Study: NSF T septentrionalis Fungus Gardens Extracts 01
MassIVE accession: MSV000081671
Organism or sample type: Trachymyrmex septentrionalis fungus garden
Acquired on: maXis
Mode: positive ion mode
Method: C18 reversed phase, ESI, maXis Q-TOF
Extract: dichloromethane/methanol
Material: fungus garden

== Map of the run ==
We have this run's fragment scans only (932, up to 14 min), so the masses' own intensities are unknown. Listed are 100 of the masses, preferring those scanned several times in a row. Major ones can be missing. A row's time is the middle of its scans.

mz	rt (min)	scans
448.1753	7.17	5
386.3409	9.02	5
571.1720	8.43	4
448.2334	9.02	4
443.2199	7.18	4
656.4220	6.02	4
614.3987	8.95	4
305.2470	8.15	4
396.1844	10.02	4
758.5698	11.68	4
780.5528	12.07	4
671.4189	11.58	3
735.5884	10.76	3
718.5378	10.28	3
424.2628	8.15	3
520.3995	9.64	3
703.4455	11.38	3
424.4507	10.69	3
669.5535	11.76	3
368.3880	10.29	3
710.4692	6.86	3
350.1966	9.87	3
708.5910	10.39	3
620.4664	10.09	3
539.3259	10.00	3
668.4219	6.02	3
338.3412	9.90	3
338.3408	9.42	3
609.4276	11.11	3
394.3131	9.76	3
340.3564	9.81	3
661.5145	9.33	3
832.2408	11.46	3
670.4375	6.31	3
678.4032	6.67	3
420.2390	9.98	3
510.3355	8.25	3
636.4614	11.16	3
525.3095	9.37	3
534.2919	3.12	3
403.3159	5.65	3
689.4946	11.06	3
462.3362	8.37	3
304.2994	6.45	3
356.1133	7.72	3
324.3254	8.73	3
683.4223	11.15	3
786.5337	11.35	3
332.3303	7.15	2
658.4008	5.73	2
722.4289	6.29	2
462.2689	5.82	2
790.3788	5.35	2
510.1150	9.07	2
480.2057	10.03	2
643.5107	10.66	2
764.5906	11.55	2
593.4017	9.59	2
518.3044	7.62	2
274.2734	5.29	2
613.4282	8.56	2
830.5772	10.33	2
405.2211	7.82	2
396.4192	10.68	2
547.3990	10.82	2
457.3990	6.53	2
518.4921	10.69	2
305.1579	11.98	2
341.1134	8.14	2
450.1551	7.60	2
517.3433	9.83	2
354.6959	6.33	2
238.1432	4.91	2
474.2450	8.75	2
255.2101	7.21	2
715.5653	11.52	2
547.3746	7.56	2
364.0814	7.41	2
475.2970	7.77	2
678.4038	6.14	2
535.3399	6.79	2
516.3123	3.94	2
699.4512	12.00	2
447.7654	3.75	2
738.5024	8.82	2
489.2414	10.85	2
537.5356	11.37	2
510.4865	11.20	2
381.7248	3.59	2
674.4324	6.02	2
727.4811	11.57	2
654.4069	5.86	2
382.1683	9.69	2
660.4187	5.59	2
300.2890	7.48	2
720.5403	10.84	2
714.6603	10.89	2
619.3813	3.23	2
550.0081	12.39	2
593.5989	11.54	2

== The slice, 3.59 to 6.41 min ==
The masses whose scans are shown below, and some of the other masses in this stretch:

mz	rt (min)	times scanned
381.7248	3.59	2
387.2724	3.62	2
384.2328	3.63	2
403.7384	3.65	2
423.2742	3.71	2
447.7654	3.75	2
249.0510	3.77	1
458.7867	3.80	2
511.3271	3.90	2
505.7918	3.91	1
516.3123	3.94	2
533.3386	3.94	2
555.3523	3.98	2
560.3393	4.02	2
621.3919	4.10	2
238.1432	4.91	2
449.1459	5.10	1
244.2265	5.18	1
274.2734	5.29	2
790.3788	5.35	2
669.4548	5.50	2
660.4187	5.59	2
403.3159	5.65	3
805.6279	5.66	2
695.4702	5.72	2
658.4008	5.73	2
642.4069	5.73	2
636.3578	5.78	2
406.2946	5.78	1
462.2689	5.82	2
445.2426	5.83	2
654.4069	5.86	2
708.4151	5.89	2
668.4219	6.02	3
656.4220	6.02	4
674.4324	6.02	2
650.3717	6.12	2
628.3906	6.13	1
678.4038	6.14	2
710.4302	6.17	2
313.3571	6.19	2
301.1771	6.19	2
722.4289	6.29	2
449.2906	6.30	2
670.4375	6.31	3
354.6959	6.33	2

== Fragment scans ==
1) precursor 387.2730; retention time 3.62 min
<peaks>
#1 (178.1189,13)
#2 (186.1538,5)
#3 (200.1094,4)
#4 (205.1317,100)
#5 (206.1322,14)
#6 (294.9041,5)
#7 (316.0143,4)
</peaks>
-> The ion is C20H36N4NaO2+.
Annotated peaks:
  205.1317 C10H18N2NaO+

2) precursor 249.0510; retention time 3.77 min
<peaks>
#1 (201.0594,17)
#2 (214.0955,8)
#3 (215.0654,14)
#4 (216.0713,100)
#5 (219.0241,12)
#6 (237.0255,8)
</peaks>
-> Ion formula probably C12H13N2S2+.
Candidates for C12H12N2S2 [M+H]+, with the chance of each:
  SCc1ccc(-c2ccc(CS)cn2)nc1: 0.43
  not listed: 0.57
Annotated peaks:
  216.0713 C12H12N2S+•

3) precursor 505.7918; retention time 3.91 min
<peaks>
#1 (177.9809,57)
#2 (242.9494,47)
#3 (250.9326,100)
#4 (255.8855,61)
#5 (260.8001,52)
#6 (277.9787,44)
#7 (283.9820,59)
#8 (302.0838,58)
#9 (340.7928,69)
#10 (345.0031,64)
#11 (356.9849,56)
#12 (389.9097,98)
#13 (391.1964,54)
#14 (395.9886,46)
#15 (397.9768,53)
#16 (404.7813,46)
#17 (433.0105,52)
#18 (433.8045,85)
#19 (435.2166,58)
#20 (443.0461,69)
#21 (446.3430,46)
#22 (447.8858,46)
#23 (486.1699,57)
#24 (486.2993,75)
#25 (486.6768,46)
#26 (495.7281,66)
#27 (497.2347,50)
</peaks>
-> Likely inorganic or metal-containing ion.

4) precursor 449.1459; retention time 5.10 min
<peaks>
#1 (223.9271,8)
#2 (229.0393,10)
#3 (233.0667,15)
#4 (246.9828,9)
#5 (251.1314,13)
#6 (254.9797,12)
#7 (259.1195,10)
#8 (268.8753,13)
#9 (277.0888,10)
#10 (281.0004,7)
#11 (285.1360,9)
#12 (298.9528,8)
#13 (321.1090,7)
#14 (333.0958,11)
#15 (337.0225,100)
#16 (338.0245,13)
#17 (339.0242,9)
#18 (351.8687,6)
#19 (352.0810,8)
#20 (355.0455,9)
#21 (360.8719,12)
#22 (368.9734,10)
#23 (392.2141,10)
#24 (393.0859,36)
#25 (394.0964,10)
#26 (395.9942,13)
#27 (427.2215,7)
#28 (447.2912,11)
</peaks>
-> Ranked ion formulas (unconfirmed): C21H26N2O7P+ 0.26.

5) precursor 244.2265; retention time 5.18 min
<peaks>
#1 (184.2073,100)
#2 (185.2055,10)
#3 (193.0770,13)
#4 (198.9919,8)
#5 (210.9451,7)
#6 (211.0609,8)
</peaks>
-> Ion formula probably C14H30NO2+.

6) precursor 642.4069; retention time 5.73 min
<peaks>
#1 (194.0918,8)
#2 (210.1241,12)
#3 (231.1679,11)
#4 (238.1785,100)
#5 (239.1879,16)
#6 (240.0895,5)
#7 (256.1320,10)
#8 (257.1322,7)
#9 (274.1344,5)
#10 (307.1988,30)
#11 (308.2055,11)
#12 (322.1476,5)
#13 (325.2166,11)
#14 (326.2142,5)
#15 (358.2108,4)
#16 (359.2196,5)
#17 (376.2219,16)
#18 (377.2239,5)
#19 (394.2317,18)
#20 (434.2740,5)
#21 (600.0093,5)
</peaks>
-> C31H56N5O9+; most likely C31H55N5O9 as [M+H]+. No structure assigned. Likely class: Peptidomimetics.
Candidates for C31H55N5O9 [M+H]+, with the chance of each:
  Stephensiolide D, CCCCCCCCCC(=O)NC1C(=O)NC(CO)C(=O)NC(CO)C(=O)NC(C(C)C)C(=O)NC(C(C)CC)C(=O)OC1C: 0.16
  not listed: 0.84
Annotated peaks:
  394.2317 C20H32N3O5+
  376.2219 C20H30N3O4+
  325.2166 C22H29O2+
  308.2055 C14H30NO6+
  257.1322 C20H17+
  256.1320 C16H18NO2+
  238.1785 C12H22N4O+•
  210.1241 C10H16N3O2+
  194.0918 C9H12N3O2+

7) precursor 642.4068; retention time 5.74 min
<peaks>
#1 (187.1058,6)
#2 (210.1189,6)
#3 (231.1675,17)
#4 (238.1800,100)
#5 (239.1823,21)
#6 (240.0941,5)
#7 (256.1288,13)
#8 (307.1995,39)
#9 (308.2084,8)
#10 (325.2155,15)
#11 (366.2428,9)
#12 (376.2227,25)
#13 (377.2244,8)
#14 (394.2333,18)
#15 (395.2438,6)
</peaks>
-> C31H56N5O9+; most likely C31H55N5O9 as [M+H]+. No structure assigned.
Candidates for C31H55N5O9 [M+H]+, with the chance of each:
  Stephensiolide D, CCCCCCCCCC(=O)NC1C(=O)NC(CO)C(=O)NC(CO)C(=O)NC(C(C)C)C(=O)NC(C(C)CC)C(=O)OC1C: 0.17
  not listed: 0.83
Annotated peaks:
  395.2438 C22H35O6+
  394.2333 C20H32N3O5+
  376.2227 C20H30N3O4+
  325.2155 C22H29O2+
  308.2084 C15H26N5O2+
  256.1288 C11H18N3O4+
  240.0941 C5H14N5O6+
  238.1800 C14H24NO2+
  210.1189 C5H16N5O4+

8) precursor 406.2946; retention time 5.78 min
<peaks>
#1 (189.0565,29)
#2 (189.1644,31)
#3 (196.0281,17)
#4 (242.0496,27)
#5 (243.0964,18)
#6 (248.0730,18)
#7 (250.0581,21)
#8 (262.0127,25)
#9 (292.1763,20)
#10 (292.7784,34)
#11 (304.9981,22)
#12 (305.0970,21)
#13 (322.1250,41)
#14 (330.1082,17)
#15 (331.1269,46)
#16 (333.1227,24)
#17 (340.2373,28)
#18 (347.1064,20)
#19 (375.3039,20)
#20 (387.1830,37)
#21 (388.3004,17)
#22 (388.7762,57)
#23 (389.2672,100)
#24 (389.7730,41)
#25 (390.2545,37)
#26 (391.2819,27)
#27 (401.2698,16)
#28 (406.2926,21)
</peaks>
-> Ion formula probably C24H40NO4+. Some main peaks are unassigned, so the spectrum may be mixed.

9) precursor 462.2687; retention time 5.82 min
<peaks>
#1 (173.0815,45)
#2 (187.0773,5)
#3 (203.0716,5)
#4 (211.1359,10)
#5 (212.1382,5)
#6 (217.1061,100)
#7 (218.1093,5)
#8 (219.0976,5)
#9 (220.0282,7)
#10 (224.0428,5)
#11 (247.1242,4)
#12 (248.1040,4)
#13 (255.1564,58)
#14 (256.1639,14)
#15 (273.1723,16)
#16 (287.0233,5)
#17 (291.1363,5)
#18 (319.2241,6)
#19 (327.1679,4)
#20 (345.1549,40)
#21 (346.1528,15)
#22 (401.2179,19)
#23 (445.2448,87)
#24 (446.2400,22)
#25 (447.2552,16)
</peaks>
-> The ion is C22H40NO9+. Likely class: Carboxylic acids and derivatives.
Annotated peaks:
  446.2400 C21H36NO9+
  445.2448 C22H37O9+
  401.2179 C20H33O8+
  345.1549 C16H25O8+
  217.1061 C10H17O5+
  211.1359 C15H17N+•
  173.0815 C8H13O4+

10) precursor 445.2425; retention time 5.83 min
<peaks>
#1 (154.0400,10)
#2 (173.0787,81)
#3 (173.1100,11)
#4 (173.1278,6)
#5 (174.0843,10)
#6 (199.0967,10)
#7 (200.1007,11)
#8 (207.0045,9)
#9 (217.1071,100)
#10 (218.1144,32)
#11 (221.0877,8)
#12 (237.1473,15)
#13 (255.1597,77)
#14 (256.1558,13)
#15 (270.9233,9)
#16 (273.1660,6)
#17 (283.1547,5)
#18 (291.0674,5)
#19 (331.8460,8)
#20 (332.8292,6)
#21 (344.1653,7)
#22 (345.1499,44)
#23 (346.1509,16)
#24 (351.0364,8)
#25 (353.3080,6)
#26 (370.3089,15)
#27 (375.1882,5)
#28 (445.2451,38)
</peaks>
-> The ion is C22H37O9+. This ion alone may not settle the call.
Annotated peaks:
  445.2451 C22H37O9+ (precursor)
  283.1547 C15H23O5+
  255.1597 C14H23O4+
  237.1473 C14H21O3+
  217.1071 C10H17O5+
  199.0967 C10H15O4+

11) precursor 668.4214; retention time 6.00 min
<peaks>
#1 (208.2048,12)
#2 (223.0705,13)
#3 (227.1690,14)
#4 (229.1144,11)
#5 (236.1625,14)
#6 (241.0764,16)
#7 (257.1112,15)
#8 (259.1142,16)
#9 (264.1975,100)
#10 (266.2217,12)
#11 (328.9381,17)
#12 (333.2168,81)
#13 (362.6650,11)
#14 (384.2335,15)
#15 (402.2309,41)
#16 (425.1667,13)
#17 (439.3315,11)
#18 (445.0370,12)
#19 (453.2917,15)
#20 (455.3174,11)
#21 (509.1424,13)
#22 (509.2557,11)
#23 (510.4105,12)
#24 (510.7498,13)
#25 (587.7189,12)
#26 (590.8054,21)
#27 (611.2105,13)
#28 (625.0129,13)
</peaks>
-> C33H58N5O9+; most likely C33H57N5O9 as [M+H]+. No structure assigned. Likely class: Peptidomimetics. A better scan would help confirm this.
Candidates for C33H57N5O9 [M+H]+, with the chance of each:
  Stephensiolide F, CCCCCCC=CCCCC(=O)NC1C(=O)NC(CO)C(=O)NC(CO)C(=O)NC(C(C)C)C(=O)NC(C(C)CC)C(=O)OC1C: 0.24
  not listed: 0.76
Annotated peaks:
  453.2917 C19H41N4O8+
  439.3315 C28H43N2O2+
  425.1667 C18H25N4O8+
  384.2335 C15H34N3O8+
  333.2168 C19H29N2O3+
  266.2217 C15H28N3O+
  259.1142 C7H19N2O8+
  241.0764 C17H9N2+
  229.1144 C5H17N4O6+
  223.0705 C10H11N2O4+
  208.2048 C14H26N+

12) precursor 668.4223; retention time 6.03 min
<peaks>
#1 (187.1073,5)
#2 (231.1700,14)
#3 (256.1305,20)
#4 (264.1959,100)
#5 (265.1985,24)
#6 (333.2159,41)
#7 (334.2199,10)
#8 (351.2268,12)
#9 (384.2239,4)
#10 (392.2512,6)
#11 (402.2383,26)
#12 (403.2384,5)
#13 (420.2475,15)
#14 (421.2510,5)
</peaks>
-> C33H58N5O9+; most likely C33H57N5O9 as [M+H]+. No structure assigned. Likely class: Peptidomimetics.
Candidates for C33H57N5O9 [M+H]+, with the chance of each:
  Stephensiolide F, CCCCCCC=CCCCC(=O)NC1C(=O)NC(CO)C(=O)NC(CO)C(=O)NC(C(C)C)C(=O)NC(C(C)CC)C(=O)OC1C: 0.27
  not listed: 0.73
Annotated peaks:
  420.2475 C22H34N3O5+
  403.2384 C14H35N4O9+
  402.2383 C22H32N3O4+
  351.2268 C19H31N2O4+
  333.2159 C19H29N2O3+
  264.1959 C16H26NO2+
  231.1700 C11H23N2O3+
  187.1073 C8H15N2O3+

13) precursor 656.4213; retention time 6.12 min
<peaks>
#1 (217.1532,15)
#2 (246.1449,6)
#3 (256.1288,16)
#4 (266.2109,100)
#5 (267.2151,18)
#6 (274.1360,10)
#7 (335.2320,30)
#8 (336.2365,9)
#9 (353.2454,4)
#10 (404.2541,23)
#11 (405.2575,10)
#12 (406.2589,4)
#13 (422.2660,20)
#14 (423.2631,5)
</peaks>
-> C32H58N5O9+; most likely C32H57N5O9 as [M+H]+. No structure assigned. Likely class: Peptidomimetics.
Candidates for C32H57N5O9 [M+H]+, with the chance of each:
  Stephensiolide G, CCCCCCCCCCCC(=O)NC1C(=O)NC(CO)C(=O)NC(CO)C(=O)NC(C(C)C)C(=O)NC(C(C)C)C(=O)OC1C: 0.12
  not listed: 0.88
Annotated peaks:
  404.2541 C22H34N3O4+
  335.2320 C19H31N2O3+
  274.1360 C6H20N5O7+
  266.2109 C16H28NO2+
  256.1288 C11H18N3O4+
  246.1449 C10H20N3O4+

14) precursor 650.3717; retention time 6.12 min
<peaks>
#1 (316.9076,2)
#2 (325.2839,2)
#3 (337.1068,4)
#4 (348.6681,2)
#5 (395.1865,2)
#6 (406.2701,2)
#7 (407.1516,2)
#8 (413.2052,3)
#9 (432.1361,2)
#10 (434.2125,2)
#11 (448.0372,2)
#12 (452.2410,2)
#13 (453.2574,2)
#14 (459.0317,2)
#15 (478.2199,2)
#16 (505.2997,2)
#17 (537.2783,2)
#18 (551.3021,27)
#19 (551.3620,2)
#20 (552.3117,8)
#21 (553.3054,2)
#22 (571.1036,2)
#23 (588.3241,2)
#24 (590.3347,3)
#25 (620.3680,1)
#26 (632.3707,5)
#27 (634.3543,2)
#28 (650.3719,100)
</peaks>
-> C30H53N5NaO9+; most likely C30H53N5O9 as [M+Na]+. No structure assigned. This ion alone may not settle the call.
Annotated peaks:
  650.3719 C30H53N5NaO9+ (precursor)
  588.3241 C29H47N3NaO8+
  552.3117 C27H47NNaO9+
  551.3620 C25H51N4O9+
  551.3021 C25H44N4NaO8+
  452.2410 C27H34NO5+
  413.2052 C21H30N2NaO5+
  407.1516 C16H24N4NaO7+
  325.2839 C19H37N2O2+

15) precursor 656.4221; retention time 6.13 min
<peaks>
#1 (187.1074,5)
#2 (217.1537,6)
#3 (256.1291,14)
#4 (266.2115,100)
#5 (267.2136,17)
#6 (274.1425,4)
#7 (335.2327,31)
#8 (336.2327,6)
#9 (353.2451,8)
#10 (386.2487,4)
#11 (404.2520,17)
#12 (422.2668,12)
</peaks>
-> C32H58N5O9+; most likely C32H57N5O9 as [M+H]+. No structure assigned. Likely class: Peptidomimetics.
Candidates for C32H57N5O9 [M+H]+, with the chance of each:
  Stephensiolide G, CCCCCCCCCCCC(=O)NC1C(=O)NC(CO)C(=O)NC(CO)C(=O)NC(C(C)C)C(=O)NC(C(C)C)C(=O)OC1C: 0.12
  not listed: 0.88
Annotated peaks:
  422.2668 C24H38O6+•
  386.2487 C15H36N3O8+
  336.2327 C23H30NO+
  335.2327 C19H31N2O3+
  266.2115 C16H28NO2+
  256.1291 C11H18N3O4+
  217.1537 C10H21N2O3+
  187.1074 C8H15N2O3+

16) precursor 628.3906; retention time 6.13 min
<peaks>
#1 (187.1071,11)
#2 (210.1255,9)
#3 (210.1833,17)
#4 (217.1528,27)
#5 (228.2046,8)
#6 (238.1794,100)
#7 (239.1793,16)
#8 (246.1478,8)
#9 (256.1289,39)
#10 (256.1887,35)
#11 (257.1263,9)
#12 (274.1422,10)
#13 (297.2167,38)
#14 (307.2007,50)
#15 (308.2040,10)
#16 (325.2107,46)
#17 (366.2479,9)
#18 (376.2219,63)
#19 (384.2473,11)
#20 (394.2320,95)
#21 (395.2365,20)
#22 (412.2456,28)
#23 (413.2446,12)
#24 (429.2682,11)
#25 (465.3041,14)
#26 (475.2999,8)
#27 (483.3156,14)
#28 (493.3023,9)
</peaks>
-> Comes out with scan 14, and together they fit one molecule, C30H53N5O9, as [M+Na]+ there and [M+H]+ here. [M+H]+ of C30H53N5O9; a weak lead is Stephensiolide C, CCCCCCCCCC(=O)NC1C(=O)NC(CO)C(=O)NC(CO)C(=O)NC(C(C)C)C(=O)NC(C(C)C)C(=O)OC1C or something close to it.
Candidates for C30H53N5O9 [M+H]+, with the chance of each:
  Stephensiolide C, CCCCCCCCCC(=O)NC1C(=O)NC(CO)C(=O)NC(CO)C(=O)NC(C(C)C)C(=O)NC(C(C)C)C(=O)OC1C: 0.34
  not listed: 0.66
Annotated peaks:
  493.3023 C25H41N4O6+
  483.3156 C24H43N4O6+
  475.2999 C23H43N2O8+
  394.2320 C20H32N3O5+
  384.2473 C19H34N3O5+
  376.2219 C20H30N3O4+
  307.2007 C17H27N2O3+
  297.2167 C16H29N2O3+
  256.1289 C11H18N3O4+
  246.1478 C15H20NO2+
  239.1793 C18H23+
  238.1794 C14H24NO2+
  187.1071 C8H15N2O3+

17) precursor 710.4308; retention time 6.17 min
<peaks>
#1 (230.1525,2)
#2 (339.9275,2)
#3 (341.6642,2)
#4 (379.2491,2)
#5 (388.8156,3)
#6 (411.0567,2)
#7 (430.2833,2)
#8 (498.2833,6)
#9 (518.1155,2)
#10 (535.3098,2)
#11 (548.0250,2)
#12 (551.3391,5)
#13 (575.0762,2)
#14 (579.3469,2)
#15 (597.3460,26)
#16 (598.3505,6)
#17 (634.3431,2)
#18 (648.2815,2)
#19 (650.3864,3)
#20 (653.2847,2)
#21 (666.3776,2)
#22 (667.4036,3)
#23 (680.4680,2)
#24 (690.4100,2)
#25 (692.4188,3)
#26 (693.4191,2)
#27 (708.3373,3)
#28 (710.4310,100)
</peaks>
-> Formula C37H53F2N9O3 ([M+H]+), rings plus double bonds: 15. No structure assigned.
Annotated peaks:
  710.4310 C37H54F2N9O3+ (precursor)
  692.4188 C37H52F2N9O2+
  667.4036 C36H51F2N7O3+•

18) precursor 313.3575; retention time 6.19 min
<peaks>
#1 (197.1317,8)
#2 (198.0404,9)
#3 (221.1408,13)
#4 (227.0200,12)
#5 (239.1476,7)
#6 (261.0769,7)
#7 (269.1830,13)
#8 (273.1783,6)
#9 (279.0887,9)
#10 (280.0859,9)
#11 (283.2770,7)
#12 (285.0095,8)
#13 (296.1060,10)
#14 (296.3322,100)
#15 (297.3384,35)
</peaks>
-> Ion formula probably C20H45N2+.
Annotated peaks:
  296.3322 C20H42N+

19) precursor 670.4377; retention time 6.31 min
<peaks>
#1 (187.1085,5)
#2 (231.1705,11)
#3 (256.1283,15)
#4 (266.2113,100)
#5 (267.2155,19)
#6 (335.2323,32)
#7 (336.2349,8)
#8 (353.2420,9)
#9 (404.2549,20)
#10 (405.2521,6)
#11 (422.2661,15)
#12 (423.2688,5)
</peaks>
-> C33H60N5O9+; most likely C33H59N5O9 as [M+H]+. No structure assigned.
Candidates for C33H59N5O9 [M+H]+, with the chance of each:
  Stephensiolide I, CCCCCCCCCCCC(=O)NC1C(=O)NC(CO)C(=O)NC(CO)C(=O)NC(C(C)C)C(=O)NC(C(C)CC)C(=O)OC1C: 0.26
  not listed: 0.74
Annotated peaks:
  404.2549 C22H34N3O4+
  335.2323 C19H31N2O3+
  266.2113 C16H28NO2+
  256.1283 C11H18N3O4+
  231.1705 C11H23N2O3+
  187.1085 C8H15N2O3+

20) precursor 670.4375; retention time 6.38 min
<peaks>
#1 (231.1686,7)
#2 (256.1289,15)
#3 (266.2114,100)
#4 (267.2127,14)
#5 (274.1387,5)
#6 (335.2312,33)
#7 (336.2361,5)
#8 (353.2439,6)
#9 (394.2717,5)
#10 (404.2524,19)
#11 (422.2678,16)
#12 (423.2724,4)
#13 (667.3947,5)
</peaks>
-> C33H60N5O9+; most likely C33H59N5O9 as [M+H]+. No structure assigned. Likely class: Peptidomimetics.
Candidates for C33H59N5O9 [M+H]+, with the chance of each:
  Stephensiolide I, CCCCCCCCCCCC(=O)NC1C(=O)NC(CO)C(=O)NC(CO)C(=O)NC(C(C)C)C(=O)NC(C(C)CC)C(=O)OC1C: 0.26
  not listed: 0.74
Annotated peaks:
  422.2678 C24H38O6+•
  404.2524 C22H34N3O4+
  353.2439 C19H33N2O4+
  274.1387 C11H20N3O5+
  266.2114 C16H28NO2+
  256.1289 C11H18N3O4+

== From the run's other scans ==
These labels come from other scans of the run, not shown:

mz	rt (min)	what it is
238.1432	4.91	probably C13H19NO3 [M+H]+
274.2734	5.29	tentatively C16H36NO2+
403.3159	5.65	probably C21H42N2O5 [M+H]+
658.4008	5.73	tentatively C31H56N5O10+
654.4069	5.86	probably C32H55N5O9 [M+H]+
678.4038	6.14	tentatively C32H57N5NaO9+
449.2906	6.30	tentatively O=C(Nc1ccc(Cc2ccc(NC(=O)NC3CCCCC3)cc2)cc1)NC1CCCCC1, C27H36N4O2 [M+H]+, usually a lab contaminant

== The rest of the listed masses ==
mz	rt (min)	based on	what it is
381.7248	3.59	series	probably an ethoxylated polymer, in a series 44.026 Da apart in neutral mass
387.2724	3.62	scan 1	C20H36N4NaO2+
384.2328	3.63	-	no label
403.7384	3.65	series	probably an ethoxylated polymer, in a series 44.026 Da apart in neutral mass
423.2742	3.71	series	probably an ethoxylated polymer, in a series 44.026 Da apart in neutral mass
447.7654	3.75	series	probably an ethoxylated polymer, in a series 44.026 Da apart in neutral mass
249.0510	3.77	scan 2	tentatively C12H13N2S2+
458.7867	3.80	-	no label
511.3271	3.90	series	probably an ethoxylated polymer, in a series 44.026 Da apart in neutral mass
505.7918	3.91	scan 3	probably an inorganic or metal-containing ion
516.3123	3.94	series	probably an ethoxylated polymer, in a series 44.026 Da apart in neutral mass
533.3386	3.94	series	probably an ethoxylated polymer, in a series 44.026 Da apart in neutral mass
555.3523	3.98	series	probably an ethoxylated polymer, in a series 44.026 Da apart in neutral mass
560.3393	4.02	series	probably an ethoxylated polymer, in a series 44.026 Da apart in neutral mass
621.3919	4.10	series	probably an ethoxylated polymer, in a series 44.026 Da apart in neutral mass
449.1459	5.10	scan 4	no label
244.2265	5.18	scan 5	tentatively C14H30NO2+
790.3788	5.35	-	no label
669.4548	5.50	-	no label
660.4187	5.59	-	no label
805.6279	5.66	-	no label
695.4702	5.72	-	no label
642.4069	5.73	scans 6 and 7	probably C31H55N5O9 [M+H]+
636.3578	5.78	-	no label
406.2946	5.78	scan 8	tentatively C24H40NO4+ (the spectrum may be mixed)
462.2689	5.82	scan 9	C22H40NO9+
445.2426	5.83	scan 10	probably C22H37O9+
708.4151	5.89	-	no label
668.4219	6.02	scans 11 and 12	probably C33H57N5O9 [M+H]+
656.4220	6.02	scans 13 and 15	probably C32H57N5O9 [M+H]+
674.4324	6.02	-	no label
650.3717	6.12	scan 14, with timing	probably [M+Na]+ of the molecule that gives 628.3906 (tentatively Stephensiolide C or an isomer)
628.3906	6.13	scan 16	tentatively Stephensiolide C or an isomer, C30H53N5O9 [M+H]+
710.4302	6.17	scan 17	probably C37H53F2N9O3 [M+H]+
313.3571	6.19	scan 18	tentatively C20H45N2+
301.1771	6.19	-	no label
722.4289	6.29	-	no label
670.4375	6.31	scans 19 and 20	probably C33H59N5O9 [M+H]+
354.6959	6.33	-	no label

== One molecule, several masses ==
- At 6.13 min, 2 masses probably come from one molecule, tentatively Stephensiolide C or an isomer (C30H53N5O9): 628.3906 [M+H]+ and 650.3717 [M+Na]+.